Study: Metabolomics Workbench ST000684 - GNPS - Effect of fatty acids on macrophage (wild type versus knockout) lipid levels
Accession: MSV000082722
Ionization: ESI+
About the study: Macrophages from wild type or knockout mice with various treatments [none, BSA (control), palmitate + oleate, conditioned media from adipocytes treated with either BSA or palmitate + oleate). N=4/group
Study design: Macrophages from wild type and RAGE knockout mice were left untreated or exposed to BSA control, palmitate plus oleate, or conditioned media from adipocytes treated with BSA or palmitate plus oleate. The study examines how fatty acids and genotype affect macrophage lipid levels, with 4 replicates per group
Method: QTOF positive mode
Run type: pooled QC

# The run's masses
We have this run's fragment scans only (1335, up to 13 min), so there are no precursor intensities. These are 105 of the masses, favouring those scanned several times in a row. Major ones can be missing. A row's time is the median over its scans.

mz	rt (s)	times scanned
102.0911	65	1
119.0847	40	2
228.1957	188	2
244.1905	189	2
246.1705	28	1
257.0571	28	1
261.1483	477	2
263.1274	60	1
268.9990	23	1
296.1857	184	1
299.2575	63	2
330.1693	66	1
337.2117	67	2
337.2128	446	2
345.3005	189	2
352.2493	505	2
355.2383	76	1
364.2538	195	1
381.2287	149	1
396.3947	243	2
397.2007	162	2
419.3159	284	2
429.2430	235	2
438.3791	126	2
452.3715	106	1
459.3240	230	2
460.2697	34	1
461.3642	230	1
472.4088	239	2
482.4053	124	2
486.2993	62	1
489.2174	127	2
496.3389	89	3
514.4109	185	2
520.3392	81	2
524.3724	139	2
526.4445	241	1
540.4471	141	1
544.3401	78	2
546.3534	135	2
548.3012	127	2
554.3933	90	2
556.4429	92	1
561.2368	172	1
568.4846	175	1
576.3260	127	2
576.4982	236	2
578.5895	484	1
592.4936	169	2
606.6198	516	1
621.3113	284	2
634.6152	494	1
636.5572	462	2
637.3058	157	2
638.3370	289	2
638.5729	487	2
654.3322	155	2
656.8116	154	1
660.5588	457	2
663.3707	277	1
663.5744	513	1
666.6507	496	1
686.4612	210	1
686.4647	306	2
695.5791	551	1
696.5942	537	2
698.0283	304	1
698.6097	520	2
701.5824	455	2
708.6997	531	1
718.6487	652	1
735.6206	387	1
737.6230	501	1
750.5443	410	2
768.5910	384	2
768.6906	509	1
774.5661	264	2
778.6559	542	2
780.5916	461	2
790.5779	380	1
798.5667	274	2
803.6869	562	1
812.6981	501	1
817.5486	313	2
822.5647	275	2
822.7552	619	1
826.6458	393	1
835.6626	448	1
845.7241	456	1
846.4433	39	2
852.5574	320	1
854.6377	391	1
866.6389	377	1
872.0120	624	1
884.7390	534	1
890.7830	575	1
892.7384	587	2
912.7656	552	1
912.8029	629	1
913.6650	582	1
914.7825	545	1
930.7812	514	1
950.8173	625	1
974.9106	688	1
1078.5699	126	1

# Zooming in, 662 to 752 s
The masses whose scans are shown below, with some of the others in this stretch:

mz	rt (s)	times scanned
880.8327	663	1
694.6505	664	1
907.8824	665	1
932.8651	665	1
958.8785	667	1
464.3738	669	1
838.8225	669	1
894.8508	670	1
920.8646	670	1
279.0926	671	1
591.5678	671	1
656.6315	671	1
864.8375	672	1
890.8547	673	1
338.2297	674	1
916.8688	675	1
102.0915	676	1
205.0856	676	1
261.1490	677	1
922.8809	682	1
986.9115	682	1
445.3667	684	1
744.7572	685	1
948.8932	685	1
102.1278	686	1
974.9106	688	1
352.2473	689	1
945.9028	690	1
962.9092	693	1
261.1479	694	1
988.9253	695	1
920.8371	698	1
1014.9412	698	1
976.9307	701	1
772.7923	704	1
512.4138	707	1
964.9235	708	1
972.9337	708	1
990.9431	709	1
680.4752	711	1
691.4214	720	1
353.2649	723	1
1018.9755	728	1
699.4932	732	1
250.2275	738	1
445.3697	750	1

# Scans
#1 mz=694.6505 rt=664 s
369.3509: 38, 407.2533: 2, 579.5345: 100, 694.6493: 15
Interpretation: Tentative composition C47H84NO2+. Estimated probability 0.78. Class: Steroids and steroid derivatives.
Annotated peaks: 694.6493 C47H84NO2+ (precursor); 579.5345 C40H69NO+•; 369.3509 C27H45+

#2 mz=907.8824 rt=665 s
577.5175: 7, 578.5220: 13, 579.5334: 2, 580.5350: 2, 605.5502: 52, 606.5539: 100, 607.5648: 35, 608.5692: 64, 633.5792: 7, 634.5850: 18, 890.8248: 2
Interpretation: Tentative composition C57H115N2O5+. Another ion of the same compound would help confirm this. Estimated probability 0.75.
Annotated peaks: 607.5648 C39H75O4+

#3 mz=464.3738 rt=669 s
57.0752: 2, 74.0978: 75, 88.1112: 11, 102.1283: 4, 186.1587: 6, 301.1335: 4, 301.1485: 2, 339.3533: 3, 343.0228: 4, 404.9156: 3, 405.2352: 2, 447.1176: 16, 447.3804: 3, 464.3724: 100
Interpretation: Tentative composition C28H50NO4+. A better scan would help confirm this.

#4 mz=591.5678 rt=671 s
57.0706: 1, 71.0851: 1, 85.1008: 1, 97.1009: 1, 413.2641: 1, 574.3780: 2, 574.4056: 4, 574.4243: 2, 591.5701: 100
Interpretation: Low-mass fragments fit 97.1009 C7H13+, 85.1008 C6H13+, 71.0851 C5H11+, 57.0706 C4H9+.

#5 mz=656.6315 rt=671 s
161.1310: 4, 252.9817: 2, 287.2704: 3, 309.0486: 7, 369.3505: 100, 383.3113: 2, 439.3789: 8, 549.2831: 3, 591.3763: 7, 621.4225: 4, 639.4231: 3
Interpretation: Lipid: CE 17:0 (C44H78O2, [M+NH4]+). The spectrum gives chain length, not branching or attachment site.
Annotated peaks: 369.3505 C27H45+

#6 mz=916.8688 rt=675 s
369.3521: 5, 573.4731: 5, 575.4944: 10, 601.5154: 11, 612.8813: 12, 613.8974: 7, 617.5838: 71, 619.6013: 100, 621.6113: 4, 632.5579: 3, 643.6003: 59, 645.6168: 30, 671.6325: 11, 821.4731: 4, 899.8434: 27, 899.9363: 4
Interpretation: Tentative composition C59H114NO5+.
Annotated peaks: 899.8434 C59H111O5+ (loss of NH3); 671.6325 C45H83O3+; 645.6168 C43H81O3+; 643.6003 C43H79O3+; 619.6013 C41H79O3+; 617.5838 C41H77O3+; 369.3521 C27H45+

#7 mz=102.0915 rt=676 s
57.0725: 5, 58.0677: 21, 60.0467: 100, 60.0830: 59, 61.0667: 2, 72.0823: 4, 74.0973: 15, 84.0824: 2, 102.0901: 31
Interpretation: Tentative composition C5H12NO+.

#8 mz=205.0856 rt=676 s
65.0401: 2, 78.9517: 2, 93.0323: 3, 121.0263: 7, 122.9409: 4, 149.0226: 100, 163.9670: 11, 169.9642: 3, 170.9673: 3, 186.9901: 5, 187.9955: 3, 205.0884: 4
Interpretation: Likely Monobutyl phthalate, CCCCOC(=O)c1ccccc1C(=O)O or a close isomer (C12H14O4, [M+H-H2O]+). Estimated probability 0.83. Class: Benzene and substituted derivatives.
Annotated peaks: 149.0226 C8H5O3+ (loss of C4H8)
Ranked candidates for C12H14O4 [M+H-H2O]+: Monobutyl phthalate, CCCCOC(=O)c1ccccc1C(=O)O: 0.40; other: 0.60

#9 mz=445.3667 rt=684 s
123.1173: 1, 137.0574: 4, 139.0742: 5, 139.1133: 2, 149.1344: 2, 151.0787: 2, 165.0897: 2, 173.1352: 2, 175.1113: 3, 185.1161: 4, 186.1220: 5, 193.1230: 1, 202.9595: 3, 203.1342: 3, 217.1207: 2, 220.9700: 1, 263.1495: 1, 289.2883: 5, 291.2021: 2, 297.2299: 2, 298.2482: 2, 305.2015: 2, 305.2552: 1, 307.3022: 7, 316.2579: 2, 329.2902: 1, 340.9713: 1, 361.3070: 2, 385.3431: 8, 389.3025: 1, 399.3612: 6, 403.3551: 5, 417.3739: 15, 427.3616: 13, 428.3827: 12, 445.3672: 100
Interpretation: Mass differences fit C2H2O to 403.3551, CH2O2 to 399.3612, C2H4O2 to 385.3431. Low-mass fragments fit 123.1173 C9H15+.

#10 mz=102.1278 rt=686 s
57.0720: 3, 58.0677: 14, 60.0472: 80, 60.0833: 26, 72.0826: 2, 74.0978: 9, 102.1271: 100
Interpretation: Tentative composition C6H16N+. Possibly formed in the source. Much of the strong signal is not assigned to this ion.

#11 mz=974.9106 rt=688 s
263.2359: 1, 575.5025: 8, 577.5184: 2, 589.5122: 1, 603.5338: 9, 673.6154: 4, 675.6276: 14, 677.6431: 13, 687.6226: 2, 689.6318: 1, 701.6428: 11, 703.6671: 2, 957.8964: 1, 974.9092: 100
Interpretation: [M+NH4]+ of TG 59:2, C62H116O6 (rule-based lipid annotation). Only the total of carbons and double bonds is known.
Annotated peaks: 974.9092 C62H120NO6+ (precursor); 701.6428 C46H85O4+; 677.6431 C44H85O4+; 675.6276 C44H83O4+; 673.6154 C44H81O4+; 603.5338 C39H71O4+; 577.5184 C37H69O4+; 575.5025 C37H67O4+; 263.2359 C18H31O+

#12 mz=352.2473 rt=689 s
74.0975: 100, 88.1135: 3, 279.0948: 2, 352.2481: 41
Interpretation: Ion formula C20H34NO4+; adduct and structure open. A better scan would help confirm this.

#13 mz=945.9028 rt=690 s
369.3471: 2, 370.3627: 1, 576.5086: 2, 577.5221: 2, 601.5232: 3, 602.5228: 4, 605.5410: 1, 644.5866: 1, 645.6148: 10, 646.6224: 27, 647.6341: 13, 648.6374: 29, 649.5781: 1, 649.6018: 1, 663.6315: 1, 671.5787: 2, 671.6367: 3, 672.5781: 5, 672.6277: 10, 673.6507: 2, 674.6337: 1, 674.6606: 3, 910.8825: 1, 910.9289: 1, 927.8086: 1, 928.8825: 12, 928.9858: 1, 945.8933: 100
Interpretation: Tentative composition C61H118NO5+. What was isolated is the M+1 isotope of that ion. Estimated probability 0.75.

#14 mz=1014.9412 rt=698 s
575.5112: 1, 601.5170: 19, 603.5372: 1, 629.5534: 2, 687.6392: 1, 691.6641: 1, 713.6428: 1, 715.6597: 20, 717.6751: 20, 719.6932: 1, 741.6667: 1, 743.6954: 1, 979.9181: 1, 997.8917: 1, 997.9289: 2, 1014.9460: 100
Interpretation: [M+NH4]+ of TG 62:3, C65H120O6 (rule-based lipid annotation).
Annotated peaks: 1014.9460 C65H124NO6+ (precursor); 719.6932 C47H91O4+; 717.6751 C47H89O4+; 715.6597 C47H87O4+; 713.6428 C47H85O4+; 603.5372 C39H71O4+; 601.5170 C39H69O4+

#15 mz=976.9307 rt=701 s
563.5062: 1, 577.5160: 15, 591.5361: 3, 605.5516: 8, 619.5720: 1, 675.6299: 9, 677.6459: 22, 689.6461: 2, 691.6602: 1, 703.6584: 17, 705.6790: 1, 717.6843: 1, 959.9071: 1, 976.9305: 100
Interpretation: Level 3: TG 59:1 | C62H118O6 | [M+NH4]+.
Annotated peaks: 976.9305 C62H122NO6+ (precursor); 703.6584 C46H87O4+; 689.6461 C45H85O4+; 677.6459 C44H85O4+; 675.6299 C44H83O4+; 605.5516 C39H73O4+; 591.5361 C38H71O4+; 577.5160 C37H69O4+

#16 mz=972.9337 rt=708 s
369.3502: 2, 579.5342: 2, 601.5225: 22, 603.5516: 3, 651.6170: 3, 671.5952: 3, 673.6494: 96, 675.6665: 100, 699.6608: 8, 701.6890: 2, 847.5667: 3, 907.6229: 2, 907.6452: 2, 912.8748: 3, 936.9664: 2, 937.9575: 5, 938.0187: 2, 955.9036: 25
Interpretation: Ion formula C63H122NO5+; adduct and structure open. Another ion of the same compound would help confirm this. Estimated probability 0.97.
Annotated peaks: 955.9036 C63H119O5+ (loss of NH3); 699.6608 C47H87O3+; 675.6665 C45H87O3+; 673.6494 C45H85O3+

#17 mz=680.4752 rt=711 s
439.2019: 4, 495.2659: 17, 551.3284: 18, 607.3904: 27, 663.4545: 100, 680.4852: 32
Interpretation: Likely Tris(2,4-di-tert-butylphenyl)phosphate, CC(C)(C)c1ccc(OP(=O)(Oc2ccc(C(C)(C)C)cc2C(C)(C)C)Oc2ccc(C(C)(C)C)cc2C(C)(C)C)c(C(C)(C)C)c1 or a close isomer (C42H63O4P, [M+NH4]+). Estimated probability 0.78.
Annotated peaks: 680.4852 C42H67NO4P+ (precursor); 663.4545 C42H64O4P+ (loss of NH3); 607.3904 C38H56O4P+ (loss of C4H11N); 551.3284 C34H48O4P+; 495.2659 C30H40O4P+
Ranked candidates for C42H63O4P [M+NH4]+: Tris(2,4-di-tert-butylphenyl)phosphate, CC(C)(C)c1ccc(OP(=O)(Oc2ccc(C(C)(C)C)cc2C(C)(C)C)Oc2ccc(C(C)(C)C)cc2C(C)(C)C)c(C(C)(C)C)c1: 0.36; tris(3,5-ditert-butylphenyl) phosphate, CC(C)(C)c1cc(OP(=O)(Oc2cc(C(C)(C)C)cc(C(C)(C)C)c2)Oc2cc(C(C)(C)C)cc(C(C)(C)C)c2)cc(C(C)(C)C)c1: 0.04; other: 0.60

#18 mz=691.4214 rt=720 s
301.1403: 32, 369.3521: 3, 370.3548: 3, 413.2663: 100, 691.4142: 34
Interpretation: Tentative composition C40H60NaO8+. Estimated probability 0.68.
Annotated peaks: 691.4142 C40H60NaO8+ (precursor); 301.1403 C16H22NaO4+

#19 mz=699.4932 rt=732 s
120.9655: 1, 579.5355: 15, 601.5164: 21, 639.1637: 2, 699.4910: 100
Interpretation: Ion C37H73NaO8P+, likely [M+Na]+ of C37H73O8P; structure open. Estimated probability 0.72. Class: Glycerophospholipids. A better scan would help confirm this.
Annotated peaks: 699.4910 C37H73NaO8P+ (precursor); 601.5164 C37H70NaO4+ (loss of H3PO4)

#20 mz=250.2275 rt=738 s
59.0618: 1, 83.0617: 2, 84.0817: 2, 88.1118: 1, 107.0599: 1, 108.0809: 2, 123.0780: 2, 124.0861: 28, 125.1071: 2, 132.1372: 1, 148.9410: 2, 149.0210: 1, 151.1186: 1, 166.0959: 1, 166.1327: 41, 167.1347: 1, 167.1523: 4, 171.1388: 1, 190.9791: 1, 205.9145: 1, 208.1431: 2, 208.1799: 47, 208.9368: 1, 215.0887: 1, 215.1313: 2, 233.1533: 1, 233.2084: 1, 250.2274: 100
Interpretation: Ion C15H28N3+, likely [M+H]+ of C15H27N3; structure open. Estimated probability 0.86.
Annotated peaks: 250.2274 C15H28N3+ (precursor); 208.1799 C12H22N3+ (loss of C3H6); 166.1327 C9H16N3+ (loss of C6H12); 125.1071 C7H13N2+; 124.0861 C6H10N3+

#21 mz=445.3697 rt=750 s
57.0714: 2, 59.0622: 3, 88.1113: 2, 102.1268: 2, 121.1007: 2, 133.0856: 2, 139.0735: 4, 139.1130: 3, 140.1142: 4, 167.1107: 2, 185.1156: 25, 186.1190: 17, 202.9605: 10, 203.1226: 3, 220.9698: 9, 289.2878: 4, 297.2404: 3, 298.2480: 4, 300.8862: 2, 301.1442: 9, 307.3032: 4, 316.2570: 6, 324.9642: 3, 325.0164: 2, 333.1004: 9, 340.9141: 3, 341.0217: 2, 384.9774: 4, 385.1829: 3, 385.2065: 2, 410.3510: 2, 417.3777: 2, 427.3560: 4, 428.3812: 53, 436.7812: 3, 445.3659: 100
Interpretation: Tentative composition C29H49O3+. The call may need more than this one scan.

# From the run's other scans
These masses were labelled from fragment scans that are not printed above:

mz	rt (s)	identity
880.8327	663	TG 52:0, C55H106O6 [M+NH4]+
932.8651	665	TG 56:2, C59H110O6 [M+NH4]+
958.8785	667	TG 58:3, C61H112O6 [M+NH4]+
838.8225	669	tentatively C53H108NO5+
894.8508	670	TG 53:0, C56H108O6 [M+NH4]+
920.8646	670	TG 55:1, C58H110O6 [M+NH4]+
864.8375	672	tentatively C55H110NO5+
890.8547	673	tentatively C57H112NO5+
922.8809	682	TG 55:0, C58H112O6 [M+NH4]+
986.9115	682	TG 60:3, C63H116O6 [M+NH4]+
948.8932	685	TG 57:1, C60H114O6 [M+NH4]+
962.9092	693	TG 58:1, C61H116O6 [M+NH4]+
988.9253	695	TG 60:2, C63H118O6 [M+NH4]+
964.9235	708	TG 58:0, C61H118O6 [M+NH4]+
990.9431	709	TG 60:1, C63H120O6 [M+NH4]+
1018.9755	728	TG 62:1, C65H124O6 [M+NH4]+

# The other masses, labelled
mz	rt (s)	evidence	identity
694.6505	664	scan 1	tentatively C47H84NO2+
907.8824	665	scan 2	tentatively C57H115N2O5+
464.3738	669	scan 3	tentatively C28H50NO4+
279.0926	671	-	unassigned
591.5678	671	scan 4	unassigned
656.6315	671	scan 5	CE 17:0, C44H78O2 [M+NH4]+
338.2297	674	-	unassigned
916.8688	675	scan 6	tentatively C59H114NO5+
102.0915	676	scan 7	tentatively C5H12NO+
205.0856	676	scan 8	likely Monobutyl phthalate or an isomer, C12H14O4 [M+H-H2O]+, usually a lab contaminant
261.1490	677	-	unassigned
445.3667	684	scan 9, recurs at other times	unassigned (perhaps background, or a peak's tail)
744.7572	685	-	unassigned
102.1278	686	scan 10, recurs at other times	tentatively C6H16N+ (the spectrum may be mixed) (perhaps background, or a peak's tail)
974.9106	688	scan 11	TG 59:2, C62H116O6 [M+NH4]+
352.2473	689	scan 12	probably C20H34NO4+
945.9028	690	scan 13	perhaps an isotope peak of C61H118NO5+
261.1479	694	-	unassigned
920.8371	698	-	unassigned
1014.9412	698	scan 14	TG 62:3, C65H120O6 [M+NH4]+
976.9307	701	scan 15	TG 59:1, C62H118O6 [M+NH4]+
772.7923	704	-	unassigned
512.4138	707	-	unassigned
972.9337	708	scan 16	probably C63H122NO5+
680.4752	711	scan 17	likely Tris(2,4-di-tert-butylphenyl)phosphate or an isomer, C42H63O4P [M+NH4]+, usually a lab contaminant
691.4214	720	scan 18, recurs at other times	tentatively C40H60NaO8+ (perhaps background, or a peak's tail)
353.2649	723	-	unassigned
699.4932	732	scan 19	probably C37H73O8P [M+Na]+
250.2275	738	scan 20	probably C15H27N3 [M+H]+
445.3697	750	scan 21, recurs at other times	tentatively C29H49O3+ (perhaps background, or a peak's tail)